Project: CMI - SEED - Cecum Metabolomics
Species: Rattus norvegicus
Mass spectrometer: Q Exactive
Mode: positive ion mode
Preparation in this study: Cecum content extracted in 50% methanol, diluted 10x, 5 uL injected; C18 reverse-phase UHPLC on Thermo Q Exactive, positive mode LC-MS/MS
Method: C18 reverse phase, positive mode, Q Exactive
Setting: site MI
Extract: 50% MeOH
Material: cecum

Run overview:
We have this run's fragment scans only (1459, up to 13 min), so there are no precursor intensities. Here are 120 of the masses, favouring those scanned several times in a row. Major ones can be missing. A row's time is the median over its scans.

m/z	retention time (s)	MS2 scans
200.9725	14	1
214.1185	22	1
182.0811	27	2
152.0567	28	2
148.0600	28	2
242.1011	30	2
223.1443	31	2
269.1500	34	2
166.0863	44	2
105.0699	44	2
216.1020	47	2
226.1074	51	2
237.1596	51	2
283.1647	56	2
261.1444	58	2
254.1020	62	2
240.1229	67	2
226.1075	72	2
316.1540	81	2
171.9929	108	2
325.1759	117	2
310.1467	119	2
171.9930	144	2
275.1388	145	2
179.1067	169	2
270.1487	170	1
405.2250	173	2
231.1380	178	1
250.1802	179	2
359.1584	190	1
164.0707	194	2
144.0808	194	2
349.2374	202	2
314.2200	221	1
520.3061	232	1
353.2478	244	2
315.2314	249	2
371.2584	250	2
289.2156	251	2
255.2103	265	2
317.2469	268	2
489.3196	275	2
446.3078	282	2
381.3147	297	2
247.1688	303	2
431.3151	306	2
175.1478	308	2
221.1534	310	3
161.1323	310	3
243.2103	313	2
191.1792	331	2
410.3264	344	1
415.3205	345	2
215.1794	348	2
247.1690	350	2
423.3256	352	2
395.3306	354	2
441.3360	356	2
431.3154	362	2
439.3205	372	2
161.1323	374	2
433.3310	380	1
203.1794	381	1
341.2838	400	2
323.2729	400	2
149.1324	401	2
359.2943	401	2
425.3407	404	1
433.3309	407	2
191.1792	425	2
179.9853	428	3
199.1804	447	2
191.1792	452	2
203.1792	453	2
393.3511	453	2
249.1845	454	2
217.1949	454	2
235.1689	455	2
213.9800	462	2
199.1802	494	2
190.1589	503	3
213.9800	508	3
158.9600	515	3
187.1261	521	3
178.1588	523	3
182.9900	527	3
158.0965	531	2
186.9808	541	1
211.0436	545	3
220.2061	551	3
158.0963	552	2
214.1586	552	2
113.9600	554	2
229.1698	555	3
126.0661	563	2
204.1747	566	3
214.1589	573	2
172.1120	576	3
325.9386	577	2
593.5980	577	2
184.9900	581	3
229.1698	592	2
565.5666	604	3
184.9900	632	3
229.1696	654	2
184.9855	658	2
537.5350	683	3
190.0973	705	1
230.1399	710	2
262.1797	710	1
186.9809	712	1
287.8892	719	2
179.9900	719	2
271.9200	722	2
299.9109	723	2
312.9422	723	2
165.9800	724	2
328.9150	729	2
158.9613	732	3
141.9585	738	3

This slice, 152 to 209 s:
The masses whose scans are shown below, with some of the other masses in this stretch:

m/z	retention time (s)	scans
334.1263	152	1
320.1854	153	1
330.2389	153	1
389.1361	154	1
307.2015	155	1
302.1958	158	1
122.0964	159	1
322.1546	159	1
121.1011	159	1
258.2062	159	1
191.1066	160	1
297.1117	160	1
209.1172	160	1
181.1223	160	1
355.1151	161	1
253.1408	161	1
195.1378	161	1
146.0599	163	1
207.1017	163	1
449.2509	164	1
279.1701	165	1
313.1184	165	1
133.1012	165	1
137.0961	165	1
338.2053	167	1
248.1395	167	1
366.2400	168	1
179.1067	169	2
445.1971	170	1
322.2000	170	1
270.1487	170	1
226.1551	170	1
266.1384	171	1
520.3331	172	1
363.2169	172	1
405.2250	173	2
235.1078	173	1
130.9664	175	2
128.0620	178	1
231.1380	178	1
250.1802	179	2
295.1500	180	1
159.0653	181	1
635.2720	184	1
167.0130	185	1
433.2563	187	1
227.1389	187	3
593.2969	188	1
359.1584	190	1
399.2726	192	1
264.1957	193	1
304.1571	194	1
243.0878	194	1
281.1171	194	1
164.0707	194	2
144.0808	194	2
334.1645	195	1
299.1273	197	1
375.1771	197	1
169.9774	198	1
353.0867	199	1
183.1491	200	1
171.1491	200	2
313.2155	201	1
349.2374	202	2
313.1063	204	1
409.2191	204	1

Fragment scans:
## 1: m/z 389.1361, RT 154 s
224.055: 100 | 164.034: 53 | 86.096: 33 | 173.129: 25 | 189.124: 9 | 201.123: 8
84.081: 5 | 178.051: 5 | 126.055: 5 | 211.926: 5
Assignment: Fragments with one fitting formula: 173.129 C8H17N2O2+, 86.096 C5H12N+, 84.081 C5H10N+. Commonly read as 86.096 (leucine or isoleucine immonium), though other structures fit. No confident formula. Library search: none.

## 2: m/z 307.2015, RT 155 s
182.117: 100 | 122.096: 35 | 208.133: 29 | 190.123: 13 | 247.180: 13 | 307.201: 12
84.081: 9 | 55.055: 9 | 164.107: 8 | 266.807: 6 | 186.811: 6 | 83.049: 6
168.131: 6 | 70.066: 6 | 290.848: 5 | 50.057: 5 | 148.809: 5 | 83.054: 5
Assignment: Likely formula C17H26N2O3 ([M+H]+, ion C17H27N2O3+). Estimated probability 0.73.
Peaks:
- m/z 55.055 C4H7+
- m/z 70.066 C4H8N+
- m/z 83.049 C5H7O+
- m/z 84.081 C5H10N+
- m/z 122.096 C8H12N+
- m/z 164.107 C10H14NO+
- m/z 182.117 C10H16NO2+
- m/z 190.123 C12H16NO+
- m/z 208.133 C12H18NO2+ loss of C5H9NO
- m/z 247.180 C15H23N2O+ loss of C2H4O2
- m/z 307.201 C17H27N2O3+ precursor

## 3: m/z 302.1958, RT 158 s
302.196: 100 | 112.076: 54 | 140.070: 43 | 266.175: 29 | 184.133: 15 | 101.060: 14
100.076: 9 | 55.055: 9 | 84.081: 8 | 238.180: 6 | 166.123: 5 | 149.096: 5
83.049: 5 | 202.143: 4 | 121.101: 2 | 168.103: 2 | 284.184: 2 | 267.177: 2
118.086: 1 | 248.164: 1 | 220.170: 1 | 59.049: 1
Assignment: Likely formula C15H27NO5 ([M+H]+, ion C15H28NO5+). Estimated probability 0.93.
Peaks:
- m/z 55.055 C4H7+
- m/z 83.049 C5H7O+
- m/z 84.081 C5H10N+
- m/z 100.076 C5H10NO+
- m/z 101.060 C5H9O2+
- m/z 112.076 C6H10NO+
- m/z 140.070 C7H10NO2+
- m/z 149.096 C10H13O+
- m/z 166.123 C10H16NO+
- m/z 184.133 C10H18NO2+
- m/z 202.143 C10H20NO3+
- m/z 238.180 C14H24NO2+ loss of CH2O2 + H2O
- m/z 266.175 C15H24NO3+ loss of 2 H2O
- m/z 302.196 C15H28NO5+ precursor

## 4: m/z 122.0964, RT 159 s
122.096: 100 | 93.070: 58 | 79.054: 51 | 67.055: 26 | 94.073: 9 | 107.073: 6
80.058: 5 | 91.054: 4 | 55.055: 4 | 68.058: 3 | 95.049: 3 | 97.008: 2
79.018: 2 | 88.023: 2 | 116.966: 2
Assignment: Ion formula C8H12N+; adduct and structure open. Estimated probability 1.00.
Peaks:
- m/z 55.055 C4H7+ loss of C4H5N
- m/z 67.055 C5H7+ loss of C3H5N
- m/z 79.054 C6H7+ loss of C2H5N
- m/z 91.054 C7H7+ loss of CH5N
- m/z 93.070 C7H9+ loss of CH3N
- m/z 122.096 C8H12N+ precursor

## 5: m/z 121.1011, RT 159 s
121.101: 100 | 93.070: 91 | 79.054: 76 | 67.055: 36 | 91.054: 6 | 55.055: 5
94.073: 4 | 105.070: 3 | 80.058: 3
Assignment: Ion formula C9H13+; adduct and structure open. Estimated probability 1.00.
Peaks:
- m/z 55.055 C4H7+ loss of C5H6
- m/z 67.055 C5H7+ loss of C4H6
- m/z 79.054 C6H7+ loss of C3H6
- m/z 91.054 C7H7+ loss of C2H6
- m/z 93.070 C7H9+ loss of C2H4
- m/z 121.101 C9H13+ precursor

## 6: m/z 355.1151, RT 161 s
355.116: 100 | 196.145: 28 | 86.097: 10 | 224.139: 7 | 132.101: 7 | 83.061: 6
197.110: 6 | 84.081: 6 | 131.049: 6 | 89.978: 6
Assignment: Fragments with one fitting formula: 86.097 C5H12N+, 84.081 C5H10N+. Commonly read as 86.097 (leucine or isoleucine immonium), 84.081 (lysine or pipecolate immonium), though other structures fit. No confident formula. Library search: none.

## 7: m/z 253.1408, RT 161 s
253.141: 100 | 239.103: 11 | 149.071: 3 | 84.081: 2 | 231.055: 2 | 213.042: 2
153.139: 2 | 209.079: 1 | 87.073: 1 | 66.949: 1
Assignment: Fragments with one fitting formula: 84.081 C5H10N+. Commonly read as 84.081 (lysine or pipecolate immonium), though other structures fit. No confident formula. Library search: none.

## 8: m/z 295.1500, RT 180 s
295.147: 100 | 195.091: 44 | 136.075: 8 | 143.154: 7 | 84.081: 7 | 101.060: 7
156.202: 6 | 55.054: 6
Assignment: Fragments with one fitting formula: 101.060 C5H9O2+, 84.081 C5H10N+, 55.054 C4H7+. Commonly read as 84.081 (lysine or pipecolate immonium), though other structures fit. No confident formula. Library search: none.

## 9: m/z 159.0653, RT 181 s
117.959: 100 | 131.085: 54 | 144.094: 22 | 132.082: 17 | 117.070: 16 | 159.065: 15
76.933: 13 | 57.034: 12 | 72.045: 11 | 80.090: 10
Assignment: Likely inorganic or metal-containing ion. A better scan would help confirm this. Estimated probability 0.78.

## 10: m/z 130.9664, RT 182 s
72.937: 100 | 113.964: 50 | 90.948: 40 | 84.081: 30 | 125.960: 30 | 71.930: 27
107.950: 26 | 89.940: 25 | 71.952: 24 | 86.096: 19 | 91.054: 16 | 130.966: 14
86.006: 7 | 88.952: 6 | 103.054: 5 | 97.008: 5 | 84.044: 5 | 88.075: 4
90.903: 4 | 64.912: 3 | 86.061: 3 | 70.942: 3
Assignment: Likely inorganic or metal-containing ion. Estimated probability 0.80.

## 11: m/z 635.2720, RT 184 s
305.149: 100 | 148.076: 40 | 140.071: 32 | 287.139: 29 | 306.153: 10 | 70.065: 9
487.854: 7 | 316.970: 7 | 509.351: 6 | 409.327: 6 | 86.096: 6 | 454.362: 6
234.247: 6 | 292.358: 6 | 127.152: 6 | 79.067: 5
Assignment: Fragments with one fitting formula: 140.071 C7H10NO2+, 86.096 C5H12N+, 70.065 C4H8N+. No confident formula. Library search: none.

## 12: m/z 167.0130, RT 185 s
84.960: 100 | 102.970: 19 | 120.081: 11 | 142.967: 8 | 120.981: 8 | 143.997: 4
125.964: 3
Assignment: Reads as calcium adduct ion (CaC5H7N2O2+). Estimated probability 0.86.

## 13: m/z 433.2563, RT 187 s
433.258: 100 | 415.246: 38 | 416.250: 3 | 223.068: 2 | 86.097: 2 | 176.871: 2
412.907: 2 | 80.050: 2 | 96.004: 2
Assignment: [M+Na]+ of C23H38O6; best candidate, uncertain: ornoprostil, CCCCC(C)CC(O)C=CC1C(O)CC(=O)C1CC(=O)CCCCC(=O)OC. Estimated probability 0.53.
Peaks:
- m/z 415.246 C23H36NaO5+ loss of H2O
- m/z 433.258 C23H38NaO6+ precursor
Ranked candidates for C23H38O6 [M+Na]+:
- ornoprostil, CCCCC(C)CC(O)C=CC1C(O)CC(=O)C1CC(=O)CCCCC(=O)OC: 0.53
- not listed: 0.47

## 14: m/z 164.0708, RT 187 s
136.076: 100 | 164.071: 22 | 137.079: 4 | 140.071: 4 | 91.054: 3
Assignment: Tentative composition C9H10NO2+. A better scan would help confirm this. Estimated probability 0.80.
Peaks:
- m/z 136.076 C8H10NO+ loss of CO
- m/z 164.071 C9H10NO2+ precursor

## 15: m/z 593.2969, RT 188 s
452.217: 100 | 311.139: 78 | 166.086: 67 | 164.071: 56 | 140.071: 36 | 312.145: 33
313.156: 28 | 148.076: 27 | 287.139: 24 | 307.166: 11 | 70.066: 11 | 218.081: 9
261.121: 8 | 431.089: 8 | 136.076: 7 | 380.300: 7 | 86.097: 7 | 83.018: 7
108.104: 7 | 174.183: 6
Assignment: Likely formula C32H40N4O7 ([M+H]+, ion C32H41N4O7+). Estimated probability 0.87. Likely class: Tetrapyrroles and derivatives.
Peaks:
- m/z 70.066 C4H8N+
- m/z 86.097 C5H12N+
- m/z 136.076 C8H10NO+
- m/z 140.071 C7H10NO2+
- m/z 148.076 C9H10NO+
- m/z 164.071 C9H10NO2+
- m/z 166.086 C9H12NO2+
- m/z 218.081 C12H12NO3+
- m/z 287.139 C16H19N2O3+
- m/z 307.166 C16H23N2O4+
- m/z 311.139 C18H19N2O3+
- m/z 312.145 C15H22NO6+
- m/z 313.156 C18H21N2O3+
- m/z 452.217 C25H30N3O5+

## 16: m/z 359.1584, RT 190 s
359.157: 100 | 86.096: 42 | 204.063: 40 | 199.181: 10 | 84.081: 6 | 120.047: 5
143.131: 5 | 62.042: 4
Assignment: Tentative composition C17H24N2NaO5+. A better scan would help confirm this. Estimated probability 0.78.
Peaks:
- m/z 84.081 C5H10N+
- m/z 86.096 C5H12N+
- m/z 204.063 C9H11NNaO3+
- m/z 359.157 C17H24N2NaO5+ precursor

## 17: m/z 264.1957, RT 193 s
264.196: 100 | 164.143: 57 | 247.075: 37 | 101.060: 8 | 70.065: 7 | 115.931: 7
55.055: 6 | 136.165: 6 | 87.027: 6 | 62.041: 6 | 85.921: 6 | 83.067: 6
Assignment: Tentative composition C16H26NO2+. A better scan would help confirm this. Estimated probability 0.74.
Peaks:
- m/z 55.055 C4H7+
- m/z 70.065 C4H8N+
- m/z 101.060 C5H9O2+
- m/z 164.143 C11H18N+
- m/z 264.196 C16H26NO2+ precursor

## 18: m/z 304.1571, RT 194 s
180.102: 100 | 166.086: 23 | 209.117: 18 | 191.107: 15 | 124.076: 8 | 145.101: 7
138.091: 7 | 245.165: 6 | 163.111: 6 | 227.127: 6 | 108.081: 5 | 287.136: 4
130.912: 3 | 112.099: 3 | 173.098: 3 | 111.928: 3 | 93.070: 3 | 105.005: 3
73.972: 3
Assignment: Ion formula C14H26NO4S+; adduct and structure open. A better scan would help confirm this. Estimated probability 0.91.
Peaks:
- m/z 145.101 C11H13+
- m/z 163.111 C11H15O+
- m/z 166.086 C9H12NO2+
- m/z 180.102 C10H14NO2+
- m/z 191.107 C12H15O2+
- m/z 209.117 C12H17O3+
- m/z 227.127 C12H19O4+ loss of C2H7NS

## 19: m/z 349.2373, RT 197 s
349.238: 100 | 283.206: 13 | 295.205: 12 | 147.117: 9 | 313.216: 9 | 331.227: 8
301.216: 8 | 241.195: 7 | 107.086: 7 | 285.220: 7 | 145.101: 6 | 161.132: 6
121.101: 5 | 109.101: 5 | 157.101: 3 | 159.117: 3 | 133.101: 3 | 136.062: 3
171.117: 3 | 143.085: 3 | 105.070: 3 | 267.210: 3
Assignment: [M+H]+ of C21H32O4; best candidate, uncertain: Alfadolone, CC12CC(=O)C3C(CCC4CC(O)CCC43C)C1CCC2C(=O)CO. Estimated probability 0.60. Likely class: Steroids and steroid derivatives.
Peaks:
- m/z 105.070 C8H9+
- m/z 107.086 C8H11+
- m/z 109.101 C8H13+
- m/z 121.101 C9H13+
- m/z 133.101 C10H13+
- m/z 143.085 C11H11+
- m/z 145.101 C11H13+
- m/z 147.117 C11H15+
- m/z 157.101 C12H13+
- m/z 159.117 C12H15+
- m/z 161.132 C12H17+
- m/z 171.117 C13H15+
- m/z 241.195 C18H25+
- m/z 267.210 C20H27+
- m/z 283.206 C20H27O+
- m/z 285.220 C20H29O+ loss of CH2O2 + H2O
- m/z 295.205 C21H27O+ loss of 3 H2O
- m/z 301.216 C20H29O2+ loss of CH4O2
- m/z 313.216 C21H29O2+ loss of 2 H2O
- m/z 331.227 C21H31O3+ loss of H2O
- m/z 349.238 C21H33O4+ precursor
Ranked candidates for C21H32O4 [M+H]+:
- Alfadolone, CC12CC(=O)C3C(CCC4CC(O)CCC43C)C1CCC2C(=O)CO: 0.60
- CC(=O)C1(O)CCC2C3CCC4CC(O)CCC4(C)C3C(=O)CC21C: 0.07
- CC12CCCCC1CCC1C2C2CC3(C(O)O2)C(C(=O)CO)CCC13: 0.05
- CC12CCC(O)CC1CCC1C2C(=O)CC2(C)C1CCC(=O)C2(C)O: 0.04
- not listed: 0.24

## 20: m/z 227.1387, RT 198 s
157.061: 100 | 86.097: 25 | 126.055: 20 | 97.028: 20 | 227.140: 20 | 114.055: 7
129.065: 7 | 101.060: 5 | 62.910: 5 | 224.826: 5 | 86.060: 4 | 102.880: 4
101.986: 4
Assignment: [M+H]+ of C11H18N2O3; best candidate, uncertain: pentobarbital, CCCC(C)C1(CC)C(=O)NC(=O)NC1=O. Estimated probability 0.61.
Peaks:
- m/z 86.060 C4H8NO+
- m/z 86.097 C5H12N+
- m/z 97.028 C5H5O2+
- m/z 101.060 C5H9O2+
- m/z 114.055 C5H8NO2+
- m/z 126.055 C6H8NO2+
- m/z 129.065 C5H9N2O2+ loss of C6H10O
- m/z 157.061 C6H9N2O3+ loss of C5H10
- m/z 227.140 C11H19N2O3+ precursor
Ranked candidates for C11H18N2O3 [M+H]+:
- pentobarbital, CCCC(C)C1(CC)C(=O)NC(=O)NC1=O: 0.61
- Amobarbital, CCC1(CCC(C)C)C(=O)N=C(O)NC1=O: 0.14
- 5-ethyl-5-pentan-3-yl-1,3-diazinane-2,4,6-trione, CCC(CC)C1(CC)C(=O)NC(=O)NC1=O: 0.08
- not listed: 0.17

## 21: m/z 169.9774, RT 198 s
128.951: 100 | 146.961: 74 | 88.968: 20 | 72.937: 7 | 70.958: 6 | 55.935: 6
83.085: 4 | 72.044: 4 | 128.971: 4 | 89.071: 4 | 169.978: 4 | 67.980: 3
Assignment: Likely inorganic or metal-containing ion. Estimated probability 0.80.

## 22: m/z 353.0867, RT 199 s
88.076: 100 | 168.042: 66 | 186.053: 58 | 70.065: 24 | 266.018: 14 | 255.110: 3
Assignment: Likely metal adduct ion. Estimated probability 0.54.

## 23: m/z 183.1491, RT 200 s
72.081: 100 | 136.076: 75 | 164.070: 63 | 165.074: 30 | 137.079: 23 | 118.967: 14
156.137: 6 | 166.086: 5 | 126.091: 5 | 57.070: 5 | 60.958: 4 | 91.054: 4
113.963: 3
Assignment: Ion formula C10H19N2O+; adduct and structure open. Much of the strong signal is not assigned to this ion.

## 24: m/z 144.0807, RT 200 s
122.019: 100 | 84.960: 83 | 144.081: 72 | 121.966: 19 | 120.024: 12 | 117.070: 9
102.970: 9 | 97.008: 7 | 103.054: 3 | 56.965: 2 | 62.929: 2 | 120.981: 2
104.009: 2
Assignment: Ion formula C10H10N+; adduct and structure open. May be an in-source fragment. Much of the strong signal is not assigned to this ion.

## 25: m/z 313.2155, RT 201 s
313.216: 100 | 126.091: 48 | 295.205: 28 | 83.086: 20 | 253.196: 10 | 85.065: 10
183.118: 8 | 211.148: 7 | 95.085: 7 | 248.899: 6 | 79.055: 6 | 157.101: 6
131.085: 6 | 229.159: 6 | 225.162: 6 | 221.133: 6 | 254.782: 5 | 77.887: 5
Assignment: Comes out with scan 19, and together they fit one molecule, C21H32O4, as [M+H]+ there and [M+H-2H2O]+ here. The ion is then C21H29O2+.
Peaks:
- m/z 79.055 C6H7+
- m/z 83.086 C6H11+
- m/z 85.065 C5H9O+
- m/z 95.085 C7H11+
- m/z 131.085 C10H11+
- m/z 157.101 C12H13+
- m/z 183.118 C14H15+
- m/z 211.148 C16H19+
- m/z 229.159 C16H21O+ loss of C5H8O
- m/z 295.205 C21H27O+ loss of H2O
- m/z 313.216 C21H29O2+ precursor

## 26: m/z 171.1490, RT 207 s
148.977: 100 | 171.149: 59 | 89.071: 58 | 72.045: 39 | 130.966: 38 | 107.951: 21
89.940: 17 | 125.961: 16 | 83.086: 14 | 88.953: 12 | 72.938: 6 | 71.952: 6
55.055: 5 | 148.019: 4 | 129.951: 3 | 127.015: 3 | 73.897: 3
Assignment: Tentative composition C9H19N2O+.

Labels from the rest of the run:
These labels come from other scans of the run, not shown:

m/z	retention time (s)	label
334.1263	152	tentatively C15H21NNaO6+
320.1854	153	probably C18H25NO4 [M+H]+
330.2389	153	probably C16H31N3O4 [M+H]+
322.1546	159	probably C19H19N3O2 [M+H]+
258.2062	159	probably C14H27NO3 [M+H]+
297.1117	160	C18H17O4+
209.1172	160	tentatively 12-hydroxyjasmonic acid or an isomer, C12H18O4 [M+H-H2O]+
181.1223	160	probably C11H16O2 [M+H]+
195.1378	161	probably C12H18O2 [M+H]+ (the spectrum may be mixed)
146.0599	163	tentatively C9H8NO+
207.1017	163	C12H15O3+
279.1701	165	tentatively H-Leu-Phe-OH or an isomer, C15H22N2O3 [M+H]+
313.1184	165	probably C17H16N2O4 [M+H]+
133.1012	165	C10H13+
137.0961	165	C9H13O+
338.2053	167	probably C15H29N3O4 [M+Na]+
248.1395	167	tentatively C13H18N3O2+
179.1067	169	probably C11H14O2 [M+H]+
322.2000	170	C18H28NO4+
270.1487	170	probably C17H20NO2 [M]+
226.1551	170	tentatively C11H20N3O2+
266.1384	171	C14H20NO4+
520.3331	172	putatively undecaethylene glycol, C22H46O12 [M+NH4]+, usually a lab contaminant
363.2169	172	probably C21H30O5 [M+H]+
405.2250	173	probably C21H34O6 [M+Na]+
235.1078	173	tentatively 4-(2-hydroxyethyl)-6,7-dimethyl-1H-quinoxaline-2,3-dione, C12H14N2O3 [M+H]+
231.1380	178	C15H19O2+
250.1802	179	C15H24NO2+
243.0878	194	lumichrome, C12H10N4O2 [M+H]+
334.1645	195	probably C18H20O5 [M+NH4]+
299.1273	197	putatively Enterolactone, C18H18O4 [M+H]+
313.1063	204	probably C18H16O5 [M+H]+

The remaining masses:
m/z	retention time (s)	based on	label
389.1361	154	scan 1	unlabelled
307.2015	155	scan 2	probably C17H26N2O3 [M+H]+
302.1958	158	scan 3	probably C15H27NO5 [M+H]+
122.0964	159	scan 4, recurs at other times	C8H12N+ (perhaps background, or a peak's tail)
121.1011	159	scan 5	C9H13+
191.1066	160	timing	probably [M+H-2H2O]+ of the molecule that gives 209.1172 (tentatively 12-hydroxyjasmonic acid or an isomer)
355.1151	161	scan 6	unlabelled
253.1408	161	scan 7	unlabelled
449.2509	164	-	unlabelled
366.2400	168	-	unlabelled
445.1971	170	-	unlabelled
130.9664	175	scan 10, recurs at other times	probably an inorganic or metal-containing ion (perhaps background, or a peak's tail)
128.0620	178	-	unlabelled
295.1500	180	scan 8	unlabelled
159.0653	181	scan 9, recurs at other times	probably an inorganic or metal-containing ion (perhaps background, or a peak's tail)
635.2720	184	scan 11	unlabelled
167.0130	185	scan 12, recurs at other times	probably a calcium adduct ion (perhaps background, or a peak's tail)
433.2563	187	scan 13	tentatively ornoprostil, C23H38O6 [M+Na]+
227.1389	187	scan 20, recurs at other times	tentatively pentobarbital, C11H18N2O3 [M+H]+ (perhaps background, or a peak's tail)
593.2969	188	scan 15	probably C32H40N4O7 [M+H]+
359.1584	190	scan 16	tentatively C17H24N2NaO5+
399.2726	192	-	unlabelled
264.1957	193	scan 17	tentatively C16H26NO2+
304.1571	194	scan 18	probably C14H26NO4S+
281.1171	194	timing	probably [M+H-H2O]+ of the molecule that gives 299.1273 (putatively Enterolactone)
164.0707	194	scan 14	tentatively C9H10NO2+
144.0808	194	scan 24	probably C10H10N+ (the spectrum may be mixed)
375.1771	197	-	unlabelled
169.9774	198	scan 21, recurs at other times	probably an inorganic or metal-containing ion (perhaps background, or a peak's tail)
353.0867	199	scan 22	probably a metal adduct ion
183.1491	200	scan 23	probably C10H19N2O+ (the spectrum may be mixed)
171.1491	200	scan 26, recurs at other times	tentatively C9H19N2O+ (perhaps background, or a peak's tail)
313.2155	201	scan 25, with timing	probably [M+H-2H2O]+ of the molecule that gives 349.2374 (tentatively Alfadolone)
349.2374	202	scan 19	tentatively Alfadolone, C21H32O4 [M+H]+
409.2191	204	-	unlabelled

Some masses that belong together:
- At 160 s, 2 masses probably come from one molecule, tentatively 12-hydroxyjasmonic acid or an isomer (C12H18O4): 209.1172 [M+H-H2O]+ and 191.1066 [M+H-2H2O]+.
- At 197 s, 2 masses probably come from one molecule, putatively Enterolactone (C18H18O4): 299.1273 [M+H]+ and 281.1171 [M+H-H2O]+.
- At 202 s, 2 masses probably come from one molecule, tentatively Alfadolone (C21H32O4): 349.2374 [M+H]+ and 313.2155 [M+H-2H2O]+.